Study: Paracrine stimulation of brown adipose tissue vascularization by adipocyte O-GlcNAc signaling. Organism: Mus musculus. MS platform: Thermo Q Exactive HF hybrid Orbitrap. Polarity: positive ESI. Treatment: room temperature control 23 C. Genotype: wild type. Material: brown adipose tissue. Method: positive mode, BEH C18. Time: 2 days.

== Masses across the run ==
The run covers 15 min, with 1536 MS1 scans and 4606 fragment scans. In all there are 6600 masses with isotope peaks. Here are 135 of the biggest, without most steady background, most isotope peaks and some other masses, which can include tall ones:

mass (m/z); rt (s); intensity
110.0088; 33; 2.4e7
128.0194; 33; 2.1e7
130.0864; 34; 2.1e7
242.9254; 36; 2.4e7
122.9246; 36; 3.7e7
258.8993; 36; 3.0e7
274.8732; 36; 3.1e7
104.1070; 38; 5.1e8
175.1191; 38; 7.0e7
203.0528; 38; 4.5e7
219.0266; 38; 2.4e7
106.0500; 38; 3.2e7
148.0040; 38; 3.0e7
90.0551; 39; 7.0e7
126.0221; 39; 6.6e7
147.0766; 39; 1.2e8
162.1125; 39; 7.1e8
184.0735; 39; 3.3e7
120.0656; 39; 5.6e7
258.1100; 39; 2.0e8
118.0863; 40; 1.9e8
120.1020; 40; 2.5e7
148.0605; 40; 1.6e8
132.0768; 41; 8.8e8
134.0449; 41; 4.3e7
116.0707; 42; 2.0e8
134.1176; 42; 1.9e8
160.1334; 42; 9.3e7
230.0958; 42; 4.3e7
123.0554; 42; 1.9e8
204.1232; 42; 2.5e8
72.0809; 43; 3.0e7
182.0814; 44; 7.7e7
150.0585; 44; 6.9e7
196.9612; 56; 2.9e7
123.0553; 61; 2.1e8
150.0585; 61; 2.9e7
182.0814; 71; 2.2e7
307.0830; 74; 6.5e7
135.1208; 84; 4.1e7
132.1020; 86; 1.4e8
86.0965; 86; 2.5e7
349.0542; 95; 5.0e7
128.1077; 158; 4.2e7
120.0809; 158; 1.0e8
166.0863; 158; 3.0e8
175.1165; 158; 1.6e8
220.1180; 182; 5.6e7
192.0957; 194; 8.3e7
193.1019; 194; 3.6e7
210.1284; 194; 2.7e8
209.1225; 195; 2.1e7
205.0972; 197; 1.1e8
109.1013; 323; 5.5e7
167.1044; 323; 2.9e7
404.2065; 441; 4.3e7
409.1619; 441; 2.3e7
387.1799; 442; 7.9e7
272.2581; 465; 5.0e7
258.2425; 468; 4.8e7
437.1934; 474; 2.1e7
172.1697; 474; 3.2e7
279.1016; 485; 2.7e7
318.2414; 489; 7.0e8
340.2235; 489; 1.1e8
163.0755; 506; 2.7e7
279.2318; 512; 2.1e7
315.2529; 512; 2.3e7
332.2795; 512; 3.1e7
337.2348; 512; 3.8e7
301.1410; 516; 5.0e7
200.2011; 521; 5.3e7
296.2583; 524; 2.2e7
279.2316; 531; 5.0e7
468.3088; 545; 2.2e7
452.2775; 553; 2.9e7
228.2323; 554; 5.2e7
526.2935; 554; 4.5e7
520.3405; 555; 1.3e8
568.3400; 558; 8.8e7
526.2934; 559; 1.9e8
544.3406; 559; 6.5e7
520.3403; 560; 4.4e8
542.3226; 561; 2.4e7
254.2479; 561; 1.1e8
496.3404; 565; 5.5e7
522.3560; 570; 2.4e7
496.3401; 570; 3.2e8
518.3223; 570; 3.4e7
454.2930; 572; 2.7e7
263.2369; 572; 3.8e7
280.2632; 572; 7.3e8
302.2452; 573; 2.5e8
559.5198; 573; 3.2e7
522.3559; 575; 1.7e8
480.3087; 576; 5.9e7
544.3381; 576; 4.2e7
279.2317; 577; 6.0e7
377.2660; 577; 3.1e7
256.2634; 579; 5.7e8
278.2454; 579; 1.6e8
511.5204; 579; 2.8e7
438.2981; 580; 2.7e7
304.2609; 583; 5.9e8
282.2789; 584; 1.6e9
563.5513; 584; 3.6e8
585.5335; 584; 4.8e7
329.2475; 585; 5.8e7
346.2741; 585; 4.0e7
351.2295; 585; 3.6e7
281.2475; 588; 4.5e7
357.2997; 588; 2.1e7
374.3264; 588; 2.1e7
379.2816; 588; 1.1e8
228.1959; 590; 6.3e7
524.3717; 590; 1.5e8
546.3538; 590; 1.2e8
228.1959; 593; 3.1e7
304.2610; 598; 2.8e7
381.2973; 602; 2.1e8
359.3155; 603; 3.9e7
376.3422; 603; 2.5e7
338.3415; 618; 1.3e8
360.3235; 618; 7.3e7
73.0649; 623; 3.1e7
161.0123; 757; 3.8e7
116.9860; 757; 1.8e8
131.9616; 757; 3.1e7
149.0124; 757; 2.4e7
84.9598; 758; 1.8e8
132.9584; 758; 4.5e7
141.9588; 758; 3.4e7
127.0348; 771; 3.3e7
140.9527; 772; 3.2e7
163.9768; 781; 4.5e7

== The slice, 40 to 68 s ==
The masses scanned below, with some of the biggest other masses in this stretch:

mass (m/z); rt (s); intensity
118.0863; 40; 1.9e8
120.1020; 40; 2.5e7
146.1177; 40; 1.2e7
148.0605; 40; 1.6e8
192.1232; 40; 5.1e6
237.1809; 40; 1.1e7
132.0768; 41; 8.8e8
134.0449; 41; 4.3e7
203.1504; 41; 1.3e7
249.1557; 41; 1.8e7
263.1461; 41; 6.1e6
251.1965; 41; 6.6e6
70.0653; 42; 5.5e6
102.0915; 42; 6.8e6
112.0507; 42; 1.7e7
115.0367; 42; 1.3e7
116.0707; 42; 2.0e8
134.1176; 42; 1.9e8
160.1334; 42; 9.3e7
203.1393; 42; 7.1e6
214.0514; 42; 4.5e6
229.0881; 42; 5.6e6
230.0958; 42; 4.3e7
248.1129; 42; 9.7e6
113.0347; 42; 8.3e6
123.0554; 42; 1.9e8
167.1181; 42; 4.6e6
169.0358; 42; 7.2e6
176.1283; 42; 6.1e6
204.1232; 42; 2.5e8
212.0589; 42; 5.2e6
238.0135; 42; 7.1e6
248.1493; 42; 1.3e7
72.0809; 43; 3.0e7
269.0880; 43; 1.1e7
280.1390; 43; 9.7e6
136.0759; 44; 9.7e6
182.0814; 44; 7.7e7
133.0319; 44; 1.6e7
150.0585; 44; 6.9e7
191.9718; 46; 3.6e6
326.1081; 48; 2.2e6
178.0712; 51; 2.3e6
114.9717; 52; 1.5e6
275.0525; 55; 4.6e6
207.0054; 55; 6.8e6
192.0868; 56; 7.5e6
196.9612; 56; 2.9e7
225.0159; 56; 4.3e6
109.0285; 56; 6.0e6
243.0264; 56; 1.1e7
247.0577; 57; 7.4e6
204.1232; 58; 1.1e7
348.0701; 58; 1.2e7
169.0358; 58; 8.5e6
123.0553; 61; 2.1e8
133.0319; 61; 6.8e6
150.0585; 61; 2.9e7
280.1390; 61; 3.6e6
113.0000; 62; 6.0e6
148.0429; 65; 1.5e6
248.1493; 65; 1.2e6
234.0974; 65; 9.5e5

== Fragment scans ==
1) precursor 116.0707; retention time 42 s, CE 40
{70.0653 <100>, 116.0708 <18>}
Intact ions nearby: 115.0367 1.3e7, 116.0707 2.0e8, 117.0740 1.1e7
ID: [M+H]+ of C5H9NO2, probably Proline, O=C(O)C1CCCN1. Class: Carboxylic acids and derivatives. A better scan would help confirm this.
Possible structures for C5H9NO2 [M+H]+ (probability):
  Proline, O=C(O)C1CCCN1, p=73%
  not listed, p=27%
Peaks:
  116.0708 = C5H10NO2+ (precursor)
  70.0653 = C4H8N+ pyrrolinium (proline/pyrrolidine immonium)

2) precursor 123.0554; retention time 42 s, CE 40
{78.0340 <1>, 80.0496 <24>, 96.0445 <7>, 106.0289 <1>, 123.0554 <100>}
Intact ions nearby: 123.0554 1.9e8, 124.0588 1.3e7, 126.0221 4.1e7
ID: [M+H]+ of C6H6N2O, probably Nicotinamide, NC(=O)c1cccnc1. Class: Pyridines and derivatives.
Possible structures for C6H6N2O [M+H]+ (probability):
  Nicotinamide, NC(=O)c1cccnc1, p=90%
  not listed, p=10%
Peaks:
  123.0554 = C6H7N2O+ (precursor)
  106.0289 = C6H4NO+ (NH3 lost)
  96.0445 = C5H6NO+ (HCN lost)
  80.0496 = C5H6N+ (HNCO lost)
  78.0340 = C5H4N+ (CH3NO lost)

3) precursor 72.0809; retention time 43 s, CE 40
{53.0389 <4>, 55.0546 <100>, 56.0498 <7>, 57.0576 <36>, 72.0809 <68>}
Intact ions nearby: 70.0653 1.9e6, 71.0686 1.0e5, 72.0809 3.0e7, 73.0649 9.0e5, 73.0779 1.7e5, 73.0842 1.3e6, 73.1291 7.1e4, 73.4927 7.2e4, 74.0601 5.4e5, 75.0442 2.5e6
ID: Ion C4H10N+, likely [M+H]+ of C4H9N; structure open.
Possible structures (probability):
  Pyrrolidine, C1CCNC1 as [M+H]+, p=42%
  1-amino-2-methylpropan-2-ol, CC(C)(O)CN as [M+H-H2O]+, p=5%
  not listed, p=53%
Peaks:
  72.0809 = C4H10N+ (precursor)
  56.0498 = C3H6N+ (CH4 lost)
  55.0546 = C4H7+ (NH3 lost)

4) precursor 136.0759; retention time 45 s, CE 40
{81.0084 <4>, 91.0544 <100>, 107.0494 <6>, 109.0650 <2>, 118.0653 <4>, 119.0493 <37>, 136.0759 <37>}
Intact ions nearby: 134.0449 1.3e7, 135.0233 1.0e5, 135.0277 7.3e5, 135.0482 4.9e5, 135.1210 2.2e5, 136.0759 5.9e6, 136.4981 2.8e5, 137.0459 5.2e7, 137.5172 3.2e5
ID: Composition C8H10NO+; not identified further. Possibly formed in the source.
Peaks:
  136.0759 = C8H10NO+ (precursor)
  119.0493 = C8H7O+ (NH3 lost)
  107.0494 = C7H7O+ (CH3N lost)
  91.0544 = C7H7+ (CH3NO lost)

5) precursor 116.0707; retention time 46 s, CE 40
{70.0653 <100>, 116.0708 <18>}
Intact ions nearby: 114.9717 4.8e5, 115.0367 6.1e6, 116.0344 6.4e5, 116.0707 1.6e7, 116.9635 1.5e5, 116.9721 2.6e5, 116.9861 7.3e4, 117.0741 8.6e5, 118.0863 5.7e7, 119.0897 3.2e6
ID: [M+H]+ of C5H9NO2, probably Proline, O=C(O)C1CCCN1. Class: Carboxylic acids and derivatives.
Possible structures for C5H9NO2 [M+H]+ (probability):
  Proline, O=C(O)C1CCCN1, p=78%
  not listed, p=22%
Peaks:
  116.0708 = C5H10NO2+ (precursor)
  70.0653 = C4H8N+ pyrrolinium (proline/pyrrolidine immonium)

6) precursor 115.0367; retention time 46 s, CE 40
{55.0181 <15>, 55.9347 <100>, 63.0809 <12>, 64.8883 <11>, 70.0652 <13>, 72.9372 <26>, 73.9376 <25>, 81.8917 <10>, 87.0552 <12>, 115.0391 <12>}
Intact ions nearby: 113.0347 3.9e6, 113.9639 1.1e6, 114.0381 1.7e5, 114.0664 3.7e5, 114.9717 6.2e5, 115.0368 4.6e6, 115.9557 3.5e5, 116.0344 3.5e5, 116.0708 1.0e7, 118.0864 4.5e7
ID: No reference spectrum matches. No formula scored well.

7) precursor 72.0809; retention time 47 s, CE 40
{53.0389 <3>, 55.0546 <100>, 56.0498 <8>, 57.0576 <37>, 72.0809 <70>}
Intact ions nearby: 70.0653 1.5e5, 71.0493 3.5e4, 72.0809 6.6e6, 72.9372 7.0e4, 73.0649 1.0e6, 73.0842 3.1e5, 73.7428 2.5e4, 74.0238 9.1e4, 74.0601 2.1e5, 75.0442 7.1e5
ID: Ion C4H10N+, likely [M+H]+ of C4H9N; structure open.
Possible structures (probability):
  Pyrrolidine, C1CCNC1 as [M+H]+, p=42%
  1-amino-2-methylpropan-2-ol, CC(C)(O)CN as [M+H-H2O]+, p=5%
  not listed, p=53%
Peaks:
  72.0809 = C4H10N+ (precursor)
  56.0498 = C3H6N+ (CH4 lost)
  55.0546 = C4H7+ (NH3 lost)

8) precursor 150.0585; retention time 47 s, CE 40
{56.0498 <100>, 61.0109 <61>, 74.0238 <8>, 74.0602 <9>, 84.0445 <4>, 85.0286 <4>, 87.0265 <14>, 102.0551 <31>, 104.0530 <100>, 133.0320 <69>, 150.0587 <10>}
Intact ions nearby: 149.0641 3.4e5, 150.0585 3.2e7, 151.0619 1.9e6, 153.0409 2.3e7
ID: [M+H]+, C5H11NO2S, CSCCC(N)C(=O)O, Methionine [level 2]. Class: Carboxylic acids and derivatives.
Peaks:
  150.0587 = C5H12NO2S+ (precursor)
  133.0320 = C5H9O2S+ (NH3 lost)
  104.0530 = C4H10NS+ (CH2O2 lost)
  102.0551 = C4H8NO2+ (CH4S lost)
  87.0265 = C4H7S+ (CH5NO2 lost)
  85.0286 = C4H5O2+
  84.0445 = C4H6NO+
  74.0602 = C3H8NO+ (C2H4OS lost)
  74.0238 = C2H4NO2+ (C3H8S lost)
  61.0109 = C2H5S+ (C3H7NO2 lost)
  56.0498 = C3H6N+ (C2H6O2S lost)

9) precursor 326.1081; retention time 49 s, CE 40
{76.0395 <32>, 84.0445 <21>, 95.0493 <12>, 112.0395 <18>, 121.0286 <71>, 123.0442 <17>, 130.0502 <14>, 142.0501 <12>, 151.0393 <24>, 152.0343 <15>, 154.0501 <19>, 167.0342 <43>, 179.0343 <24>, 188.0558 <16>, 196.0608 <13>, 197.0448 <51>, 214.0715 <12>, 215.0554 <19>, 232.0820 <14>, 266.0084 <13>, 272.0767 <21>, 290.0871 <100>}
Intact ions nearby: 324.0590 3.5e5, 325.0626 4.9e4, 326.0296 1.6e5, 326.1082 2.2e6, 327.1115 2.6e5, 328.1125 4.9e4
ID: Neutral formula C11H19NO10 ([M+H]+); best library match N-Glycolylneuraminic acid, SMILES O=C(CO)NC1C(O)CC(O)(C(=O)O)OC1C(O)C(O)CO. (Organic oxygen compounds / Organooxygen compounds).
Peaks:
  290.0871 = C11H16NO8+ (2 H2O lost)
  272.0767 = C11H14NO7+ (3 H2O lost)
  232.0820 = C9H14NO6+ (C2H6O4 lost)
  215.0554 = C9H11O6+
  214.0715 = C9H12NO5+
  197.0448 = C9H9O5+
  196.0608 = C9H10NO4+
  188.0558 = C7H10NO5+
  179.0343 = C9H7O4+
  167.0342 = C8H7O4+
  154.0501 = C7H8NO3+
  152.0343 = C7H6NO3+
  151.0393 = C8H7O3+
  142.0501 = C6H8NO3+
  123.0442 = C7H7O2+
  121.0286 = C7H5O2+
  112.0395 = C5H6NO2+
  95.0493 = C6H7O+
  84.0445 = C4H6NO+
  76.0395 = C2H6NO2+

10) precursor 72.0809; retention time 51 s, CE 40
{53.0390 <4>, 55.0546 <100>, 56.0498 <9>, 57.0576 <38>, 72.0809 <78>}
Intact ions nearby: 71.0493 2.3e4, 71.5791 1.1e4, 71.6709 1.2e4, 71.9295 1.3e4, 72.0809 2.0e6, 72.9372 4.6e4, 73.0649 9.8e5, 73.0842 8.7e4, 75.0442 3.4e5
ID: Ion C4H10N+, likely [M+H]+ of C4H9N; structure open.
Possible structures (probability):
  Pyrrolidine, C1CCNC1 as [M+H]+, p=42%
  1-amino-2-methylpropan-2-ol, CC(C)(O)CN as [M+H-H2O]+, p=5%
  not listed, p=53%
Peaks:
  72.0809 = C4H10N+ (precursor)
  56.0498 = C3H6N+ (CH4 lost)
  55.0546 = C4H7+ (NH3 lost)

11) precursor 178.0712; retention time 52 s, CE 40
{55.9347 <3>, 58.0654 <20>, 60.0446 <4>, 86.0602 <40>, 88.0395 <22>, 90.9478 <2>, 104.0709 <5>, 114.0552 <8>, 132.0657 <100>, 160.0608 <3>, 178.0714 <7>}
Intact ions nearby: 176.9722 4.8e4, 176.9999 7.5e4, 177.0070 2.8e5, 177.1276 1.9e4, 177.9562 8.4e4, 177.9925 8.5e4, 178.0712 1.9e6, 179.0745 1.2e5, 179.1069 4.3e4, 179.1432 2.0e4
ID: Ion C6H12NO5+, likely [M+H]+ of C6H11NO5; structure open. Class: Carboxylic acids and derivatives.
Possible structures for C6H11NO5 [M+H]+ (probability):
  2-(carboxymethylamino)-3-hydroxybutanoic acid, CC(O)C(NCC(=O)O)C(=O)O, p=35%
  CNC(CC(O)C(=O)O)C(=O)O (in silico), p=6%
  not listed, p=59%
Peaks:
  178.0714 = C6H12NO5+ (precursor)
  132.0657 = C5H10NO3+ (CH2O2 lost)
  114.0552 = C5H8NO2+ (CH2O2 + H2O lost)
  104.0709 = C4H10NO2+ (C2H2O3 lost)
  88.0395 = C3H6NO2+ (C3H6O3 lost)
  86.0602 = C4H8NO+ (C2H4O4 lost)
  58.0654 = C3H8N+

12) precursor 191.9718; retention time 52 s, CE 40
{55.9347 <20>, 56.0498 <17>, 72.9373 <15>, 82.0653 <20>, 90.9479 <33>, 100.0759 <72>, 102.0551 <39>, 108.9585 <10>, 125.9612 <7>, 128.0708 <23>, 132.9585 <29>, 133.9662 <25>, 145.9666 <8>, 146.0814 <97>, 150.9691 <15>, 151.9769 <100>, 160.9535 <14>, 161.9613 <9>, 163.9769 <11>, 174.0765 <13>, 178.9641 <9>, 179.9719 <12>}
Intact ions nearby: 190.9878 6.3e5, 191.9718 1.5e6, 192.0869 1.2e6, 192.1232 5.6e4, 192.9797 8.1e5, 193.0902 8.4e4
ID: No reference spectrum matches. No formula scored well. Neutral losses: CO to 163.9769.

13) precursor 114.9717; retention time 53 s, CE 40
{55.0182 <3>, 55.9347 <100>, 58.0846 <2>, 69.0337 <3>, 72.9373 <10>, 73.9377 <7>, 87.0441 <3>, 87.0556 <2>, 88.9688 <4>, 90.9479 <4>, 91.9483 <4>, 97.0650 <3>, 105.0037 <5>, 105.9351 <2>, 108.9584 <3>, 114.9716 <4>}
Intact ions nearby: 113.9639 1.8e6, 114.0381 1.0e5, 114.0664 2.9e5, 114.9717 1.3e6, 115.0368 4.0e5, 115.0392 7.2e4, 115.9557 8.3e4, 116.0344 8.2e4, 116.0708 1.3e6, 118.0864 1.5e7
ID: Reads as inorganic or metal-containing ion.

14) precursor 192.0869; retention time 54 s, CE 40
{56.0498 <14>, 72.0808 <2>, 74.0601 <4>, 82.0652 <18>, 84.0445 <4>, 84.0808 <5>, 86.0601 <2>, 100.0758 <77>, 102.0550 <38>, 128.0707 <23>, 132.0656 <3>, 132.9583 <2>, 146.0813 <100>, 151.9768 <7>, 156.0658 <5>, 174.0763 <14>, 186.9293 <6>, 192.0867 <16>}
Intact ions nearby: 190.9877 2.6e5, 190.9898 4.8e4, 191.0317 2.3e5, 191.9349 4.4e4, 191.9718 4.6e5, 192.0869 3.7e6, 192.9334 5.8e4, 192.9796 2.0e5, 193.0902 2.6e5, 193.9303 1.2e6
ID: Ion C7H14NO5+, likely [M+H]+ of C7H13NO5; structure open. Class: Carboxylic acids and derivatives.
Possible structures for C7H13NO5 [M+H]+ (probability):
  CC(NC(C(=O)O)C(C)O)C(=O)O, p=20%
  not listed, p=80%
Peaks:
  192.0867 = C7H14NO5+ (precursor)
  174.0763 = C7H12NO4+ (H2O lost)
  156.0658 = C7H10NO3+ (2 H2O lost)
  146.0813 = C6H12NO3+ (CH2O2 lost)
  128.0707 = C6H10NO2+ (CH2O2 + H2O lost)
  102.0550 = C4H8NO2+ (C3H6O3 lost)
  100.0758 = C5H10NO+ (C2H4O4 lost)
  84.0808 = C5H10N+
  82.0652 = C5H8N+
  56.0498 = C3H6N+

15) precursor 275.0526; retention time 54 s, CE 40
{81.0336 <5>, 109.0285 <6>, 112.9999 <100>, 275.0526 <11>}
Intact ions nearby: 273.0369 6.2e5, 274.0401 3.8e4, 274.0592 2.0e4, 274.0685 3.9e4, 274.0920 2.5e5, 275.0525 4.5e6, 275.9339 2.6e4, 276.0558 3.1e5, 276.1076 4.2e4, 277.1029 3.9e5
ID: [M+H]+ of C7H15O9P; best candidate, uncertain: COP(=O)(O)OC1C(O)C(O)C(O)C(O)C1O.
Possible structures for C7H15O9P [M+H]+ (probability):
  COP(=O)(O)OC1C(O)C(O)C(O)C(O)C1O, p=66%
  not listed, p=34%
Peaks:
  275.0526 = C7H16O9P+ (precursor)
  112.9999 = CH6O4P+
  109.0285 = C6H5O2+
  81.0336 = C5H5O+

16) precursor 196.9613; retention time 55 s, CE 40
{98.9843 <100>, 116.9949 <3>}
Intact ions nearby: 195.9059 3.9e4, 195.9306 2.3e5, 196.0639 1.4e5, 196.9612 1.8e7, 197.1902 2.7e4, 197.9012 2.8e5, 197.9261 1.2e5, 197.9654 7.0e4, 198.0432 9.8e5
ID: Reads as inorganic or metal-containing ion.

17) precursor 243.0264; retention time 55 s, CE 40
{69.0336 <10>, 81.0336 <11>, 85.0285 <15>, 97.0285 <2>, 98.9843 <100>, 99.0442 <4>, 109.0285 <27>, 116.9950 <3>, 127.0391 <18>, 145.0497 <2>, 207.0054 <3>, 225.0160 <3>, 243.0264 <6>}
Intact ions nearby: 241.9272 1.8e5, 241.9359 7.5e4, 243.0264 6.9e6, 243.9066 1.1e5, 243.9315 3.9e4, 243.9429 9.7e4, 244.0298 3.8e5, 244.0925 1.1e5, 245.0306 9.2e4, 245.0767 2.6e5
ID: Composition C6H12O8P+; not identified further. Class: Organooxygen compounds.
Peaks:
  243.0264 = C6H12O8P+ (precursor)
  127.0391 = C6H7O3+
  109.0285 = C6H5O2+
  99.0442 = C5H7O2+
  98.9843 = H4O4P+
  85.0285 = C4H5O2+
  81.0336 = C5H5O+
  69.0336 = C4H5O+

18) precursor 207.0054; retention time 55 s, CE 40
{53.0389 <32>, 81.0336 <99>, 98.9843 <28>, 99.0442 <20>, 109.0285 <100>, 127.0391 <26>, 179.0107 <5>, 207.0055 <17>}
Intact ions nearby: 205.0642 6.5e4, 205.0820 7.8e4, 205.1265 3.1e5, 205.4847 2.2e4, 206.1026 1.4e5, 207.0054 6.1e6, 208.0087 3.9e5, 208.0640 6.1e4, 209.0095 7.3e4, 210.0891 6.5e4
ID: Comes out with scan 17, and together they fit one molecule, C6H11O8P, as [M+H]+ there and [M+H-2H2O]+ here. So this ion is probably C6H8O6P+.
Peaks:
  207.0055 = C6H8O6P+ (precursor)
  179.0107 = C5H8O5P+ (CO lost)
  127.0391 = C6H7O3+ (HPO3 lost)
  109.0285 = C6H5O2+ (H3PO4 lost)
  99.0442 = C5H7O2+
  98.9843 = H4O4P+
  81.0336 = C5H5O+
  53.0389 = C4H5+

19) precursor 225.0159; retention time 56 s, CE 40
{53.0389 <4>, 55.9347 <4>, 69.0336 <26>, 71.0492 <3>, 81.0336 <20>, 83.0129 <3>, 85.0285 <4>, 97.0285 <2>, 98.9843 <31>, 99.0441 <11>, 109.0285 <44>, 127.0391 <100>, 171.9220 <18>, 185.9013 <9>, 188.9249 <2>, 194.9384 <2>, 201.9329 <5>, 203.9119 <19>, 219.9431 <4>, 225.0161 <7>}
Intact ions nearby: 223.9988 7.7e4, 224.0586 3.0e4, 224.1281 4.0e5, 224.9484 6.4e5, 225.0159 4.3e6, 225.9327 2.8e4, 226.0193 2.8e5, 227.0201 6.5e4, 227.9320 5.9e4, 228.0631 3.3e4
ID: Appears at about the same time as scan 17, and together they fit one molecule, C6H11O8P, as [M+H]+ there and [M+H-H2O]+ here. The ion is then C6H10O7P+.
Peaks:
  225.0161 = C6H10O7P+ (precursor)
  127.0391 = C6H7O3+ (H3PO4 lost)
  109.0285 = C6H5O2+
  99.0441 = C5H7O2+
  98.9843 = H4O4P+
  81.0336 = C5H5O+
  69.0336 = C4H5O+
  53.0389 = C4H5+

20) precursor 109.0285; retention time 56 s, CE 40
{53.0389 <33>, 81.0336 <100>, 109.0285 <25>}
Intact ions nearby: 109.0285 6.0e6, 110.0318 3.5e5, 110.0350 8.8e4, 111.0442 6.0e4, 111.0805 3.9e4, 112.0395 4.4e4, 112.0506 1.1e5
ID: Comes out with scan 17, whose fragments include this mass, so it may be a piece broken off in the ion source. Without that clue: Composition C6H5O2+; not identified further. Possibly formed in the source.
Peaks:
  109.0285 = C6H5O2+ (precursor)
  81.0336 = C5H5O+ (CO lost)
  53.0389 = C4H5+ (C2O2 lost)

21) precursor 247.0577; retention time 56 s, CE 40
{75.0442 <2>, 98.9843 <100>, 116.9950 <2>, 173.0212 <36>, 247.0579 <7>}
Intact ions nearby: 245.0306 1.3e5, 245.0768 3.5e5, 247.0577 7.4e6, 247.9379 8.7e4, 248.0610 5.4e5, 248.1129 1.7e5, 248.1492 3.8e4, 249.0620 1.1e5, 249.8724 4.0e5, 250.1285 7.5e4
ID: [M+H]+ of C6H15O8P, probably glycero-3-phospho-(1'-glycerol), O=P(O)(OCC(O)CO)OCC(O)CO.
Possible structures for C6H15O8P [M+H]+ (probability):
  glycero-3-phospho-(1'-glycerol), O=P(O)(OCC(O)CO)OCC(O)CO, p=72%
  O=P(O)(OCC(O)CO)OC(CO)CO, p=4%
  not listed, p=24%
Peaks:
  247.0579 = C6H16O8P+ (precursor)
  173.0212 = C3H10O6P+ (C3H6O2 lost)
  98.9843 = H4O4P+

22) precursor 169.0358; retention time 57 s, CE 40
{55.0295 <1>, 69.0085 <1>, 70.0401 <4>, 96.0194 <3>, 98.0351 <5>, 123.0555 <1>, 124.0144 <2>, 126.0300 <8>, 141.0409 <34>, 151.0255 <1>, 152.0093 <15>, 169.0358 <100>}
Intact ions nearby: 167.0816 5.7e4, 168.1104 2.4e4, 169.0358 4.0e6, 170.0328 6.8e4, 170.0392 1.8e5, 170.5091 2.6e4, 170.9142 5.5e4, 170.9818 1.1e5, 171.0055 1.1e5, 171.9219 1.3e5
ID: C5H4N4O3, seen as [M+H]+. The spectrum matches Uric acid, Oc1nc(O)c2nc(O)[nH]c2n1 (MSI level 2). Compound class: Organoheterocyclic compounds / Imidazopyrimidines.
Peaks:
  169.0358 = C5H5N4O3+ (precursor)
  151.0255 = C5H3N4O2+ (H2O lost)
  141.0409 = C4H5N4O2+ (CO lost)
  126.0300 = C4H4N3O2+ (HNCO lost)
  124.0144 = C4H2N3O2+ (CH3NO lost)
  98.0351 = C3H4N3O+ (C2HNO2 lost)
  96.0194 = C3H2N3O+ (C2H3NO2 lost)

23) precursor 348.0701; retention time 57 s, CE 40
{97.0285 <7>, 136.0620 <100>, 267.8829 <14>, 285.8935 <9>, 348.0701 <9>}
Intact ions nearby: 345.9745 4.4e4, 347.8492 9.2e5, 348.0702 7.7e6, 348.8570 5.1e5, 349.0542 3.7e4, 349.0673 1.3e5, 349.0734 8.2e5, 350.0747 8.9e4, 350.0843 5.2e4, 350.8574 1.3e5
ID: Ion C10H15N5O7P+, likely [M+H]+ of C10H14N5O7P; structure open.
Possible structures (probability):
  adenosine 5'-monophosphate, Nc1ncnc2c1ncn2C1OC(COP(=O)(O)O)C(O)C1O as [M+H]+, p=44%
  2'-Adenylic acid, Nc1ncnc2c1ncn2C1OC(CO)C(O)C1OP(=O)(O)O as [M+H]+, p=9%
  Alpha-adenosine monophosphate, Nc1ncnc2ncn(C3OC(COP(=O)(O)O)C(O)C3O)c12 as [M+H]+, p=4%
  3'-AMP, Nc1ncnc2c1ncn2C1OC(CO)C(OP(=O)(O)O)C1O as [M+H]+, p=3%
  Nc1ncnc2c1ncn2C1OC(CO)C(O[P+](O)(O)O)C1O as [M]+, p=3%
  not listed, p=37%
Peaks:
  348.0701 = C10H15N5O7P+ (precursor)
  136.0620 = C5H6N5+
  97.0285 = C5H5O2+

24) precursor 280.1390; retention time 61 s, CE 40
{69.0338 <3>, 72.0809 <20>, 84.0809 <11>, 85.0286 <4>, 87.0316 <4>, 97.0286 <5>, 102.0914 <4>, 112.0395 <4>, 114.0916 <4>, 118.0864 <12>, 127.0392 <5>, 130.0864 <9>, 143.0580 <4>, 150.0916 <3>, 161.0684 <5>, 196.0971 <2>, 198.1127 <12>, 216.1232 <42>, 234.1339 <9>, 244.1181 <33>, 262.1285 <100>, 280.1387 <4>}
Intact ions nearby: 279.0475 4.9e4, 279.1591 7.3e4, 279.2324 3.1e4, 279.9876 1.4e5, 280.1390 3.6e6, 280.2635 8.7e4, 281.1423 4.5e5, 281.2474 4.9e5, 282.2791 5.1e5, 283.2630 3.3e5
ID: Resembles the [M+H]+ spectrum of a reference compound (CC(C)(C)C(N)C(=O)OCC(=O)C(O)C(O)C(O)CO, m/z 294.1547); the precursor differs by -CH2. Ion C11H22NO7+, neutral C11H21NO7. Likely change: one CH2 fewer (demethylated form or lower homolog). The link is tentative.
Peaks:
  280.1387 = C11H22NO7+ (precursor)
  262.1285 = C11H20NO6+ (H2O lost)
  244.1181 = C11H18NO5+ (2 H2O lost)
  234.1339 = C10H20NO5+ (CH2O2 lost)
  216.1232 = C10H18NO4+ (CH2O2 + H2O lost)
  198.1127 = C10H16NO3+
  196.0971 = C10H14NO3+
  150.0916 = C9H12NO+
  130.0864 = C6H12NO2+
  118.0864 = C5H12NO2+
  114.0916 = C6H12NO+
  102.0914 = C5H12NO+
  97.0286 = C5H5O2+
  85.0286 = C4H5O2+
  84.0809 = C5H10N+
  72.0809 = C4H10N+

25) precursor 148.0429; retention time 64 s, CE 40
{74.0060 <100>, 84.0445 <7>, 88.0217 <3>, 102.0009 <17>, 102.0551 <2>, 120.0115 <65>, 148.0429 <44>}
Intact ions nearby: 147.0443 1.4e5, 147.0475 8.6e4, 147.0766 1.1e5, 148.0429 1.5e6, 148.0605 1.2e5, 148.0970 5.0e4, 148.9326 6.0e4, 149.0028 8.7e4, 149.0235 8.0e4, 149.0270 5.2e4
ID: Composition C5H10NO2S+; not identified further. Class: Carboxylic acids and derivatives.
Peaks:
  148.0429 = C5H10NO2S+ (precursor)
  120.0115 = C3H6NO2S+ (C2H4 lost)
  102.0009 = C3H4NOS+ (C2H6O lost)
  84.0445 = C4H6NO+ (CH4OS lost)
  74.0060 = C2H4NS+ (C3H6O2 lost)

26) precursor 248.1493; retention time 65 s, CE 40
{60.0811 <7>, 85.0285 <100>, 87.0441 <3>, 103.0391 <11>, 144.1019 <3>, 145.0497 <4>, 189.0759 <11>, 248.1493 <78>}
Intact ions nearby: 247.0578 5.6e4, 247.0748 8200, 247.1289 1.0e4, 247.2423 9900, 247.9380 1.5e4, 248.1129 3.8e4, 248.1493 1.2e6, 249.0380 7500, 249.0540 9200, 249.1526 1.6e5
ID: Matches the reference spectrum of CAR 4:0;O: C11H21NO5, ion [M+H]+. Belongs to acylcarnitine.
Peaks:
  248.1493 = C11H22NO5+ (precursor)
  189.0759 = C8H13O5+ (C3H9N lost)
  144.1019 = C7H14NO2+
  103.0391 = C4H7O3+
  85.0285 = C4H5O2+
  60.0811 = C3H10N+

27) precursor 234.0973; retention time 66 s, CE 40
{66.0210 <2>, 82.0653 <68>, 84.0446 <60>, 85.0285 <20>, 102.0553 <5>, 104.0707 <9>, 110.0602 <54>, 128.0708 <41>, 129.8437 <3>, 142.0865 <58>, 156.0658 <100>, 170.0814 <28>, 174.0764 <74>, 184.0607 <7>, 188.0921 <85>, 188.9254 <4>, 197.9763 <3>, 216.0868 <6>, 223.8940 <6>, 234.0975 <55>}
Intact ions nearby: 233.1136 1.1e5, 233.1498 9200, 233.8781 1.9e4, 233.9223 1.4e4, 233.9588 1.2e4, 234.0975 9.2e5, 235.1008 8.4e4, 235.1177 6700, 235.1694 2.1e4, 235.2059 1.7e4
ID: Level 3: related to the [M+H]+ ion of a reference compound, CC(=O)OCC(NC(CCC(=O)O)C(=O)O)C(=O)O, with -CO2 (-43.9898 Da). So [M+H]+ of C9H15NO6. The scaffold is a hypothesis.
Peaks:
  234.0975 = C9H16NO6+ (precursor)
  216.0868 = C9H14NO5+ (H2O lost)
  188.0921 = C8H14NO4+ (CH2O2 lost)
  174.0764 = C7H12NO4+ (C2H4O2 lost)
  170.0814 = C8H12NO3+ (CH2O2 + H2O lost)
  156.0658 = C7H10NO3+ (C2H6O3 lost)
  142.0865 = C7H12NO2+ (C2H4O4 lost)
  128.0708 = C6H10NO2+
  110.0602 = C6H8NO+
  104.0707 = C4H10NO2+
  102.0553 = C4H8NO2+
  85.0285 = C4H5O2+
  84.0446 = C4H6NO+
  82.0653 = C5H8N+

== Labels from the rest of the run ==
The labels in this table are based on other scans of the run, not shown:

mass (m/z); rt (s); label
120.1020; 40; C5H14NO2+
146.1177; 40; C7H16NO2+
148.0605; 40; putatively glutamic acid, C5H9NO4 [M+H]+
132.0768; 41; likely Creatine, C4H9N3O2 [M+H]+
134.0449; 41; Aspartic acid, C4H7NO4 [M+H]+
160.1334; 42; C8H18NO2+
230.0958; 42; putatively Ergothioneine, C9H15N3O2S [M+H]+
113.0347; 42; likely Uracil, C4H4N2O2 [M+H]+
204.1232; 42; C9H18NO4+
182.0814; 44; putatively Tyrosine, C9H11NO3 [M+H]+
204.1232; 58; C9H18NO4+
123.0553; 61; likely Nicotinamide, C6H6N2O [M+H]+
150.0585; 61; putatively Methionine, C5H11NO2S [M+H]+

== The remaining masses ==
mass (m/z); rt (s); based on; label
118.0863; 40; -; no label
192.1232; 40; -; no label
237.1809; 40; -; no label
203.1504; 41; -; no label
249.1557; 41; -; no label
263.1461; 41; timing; probably [2M+H]+ of the molecule that gives 132.0768 (likely Creatine)
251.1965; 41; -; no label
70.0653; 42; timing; probably an in-source fragment of the molecule that gives 116.0707 (likely Proline)
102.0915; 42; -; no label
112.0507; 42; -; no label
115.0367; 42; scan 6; no label
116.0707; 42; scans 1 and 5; likely Proline, C5H9NO2 [M+H]+
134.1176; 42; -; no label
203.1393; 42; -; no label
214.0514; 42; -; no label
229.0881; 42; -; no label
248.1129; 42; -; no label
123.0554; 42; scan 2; likely Nicotinamide, C6H6N2O [M+H]+
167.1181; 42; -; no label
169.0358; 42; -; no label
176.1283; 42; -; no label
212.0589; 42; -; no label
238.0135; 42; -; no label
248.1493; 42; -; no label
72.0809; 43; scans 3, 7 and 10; probably C4H9N [M+H]+
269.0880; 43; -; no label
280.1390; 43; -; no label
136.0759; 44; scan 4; C8H10NO+
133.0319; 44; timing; probably [M+H-NH3]+ of the molecule that gives 150.0585 (putatively Methionine)
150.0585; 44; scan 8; putatively Methionine, C5H11NO2S [M+H]+
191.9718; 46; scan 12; no label
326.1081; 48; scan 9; putatively N-Glycolylneuraminic acid, C11H19NO10 [M+H]+
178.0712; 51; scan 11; probably C6H11NO5 [M+H]+
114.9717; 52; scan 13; probably an inorganic or metal-containing ion
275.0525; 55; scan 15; tentatively COP(=O)(O)OC1C(O)C(O)C(O)C(O)C1O, C7H15O9P [M+H]+
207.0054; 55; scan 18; C6H8O6P+
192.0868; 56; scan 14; probably C7H13NO5 [M+H]+
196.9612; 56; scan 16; probably an inorganic or metal-containing ion
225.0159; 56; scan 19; C6H10O7P+
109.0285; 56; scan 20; C6H5O2+
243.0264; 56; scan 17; C6H12O8P+
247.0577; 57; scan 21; likely glycero-3-phospho-(1'-glycerol), C6H15O8P [M+H]+
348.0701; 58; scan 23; probably C10H14N5O7P [M+H]+
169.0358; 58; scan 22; putatively Uric acid, C5H4N4O3 [M+H]+
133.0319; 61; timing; probably [M+H-NH3]+ of the molecule that gives 150.0585 (putatively Methionine)
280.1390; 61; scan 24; probably C11H21NO7 [M+H]+
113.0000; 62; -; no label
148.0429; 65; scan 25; C5H10NO2S+
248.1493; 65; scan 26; putatively CAR 4:0;O, C11H21NO5 [M+H]+
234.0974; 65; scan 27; probably C9H15NO6 [M+H]+

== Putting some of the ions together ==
- At 41 s, 2 masses probably come from one molecule, likely Creatine (C4H9N3O2): 132.0768 [M+H]+ and 263.1461 [2M+H]+.
- At 42 s, 2 masses probably come from one molecule, likely Proline (C5H9NO2): 116.0707 [M+H]+ and 70.0653 fragment.
- At 44 s, 2 masses probably come from one molecule, putatively Methionine (C5H11NO2S): 150.0585 [M+H]+ and 133.0319 [M+H-NH3]+.
- At 61 s, 2 masses probably come from one molecule, putatively Methionine (C5H11NO2S): 150.0585 [M+H]+ and 133.0319 [M+H-NH3]+.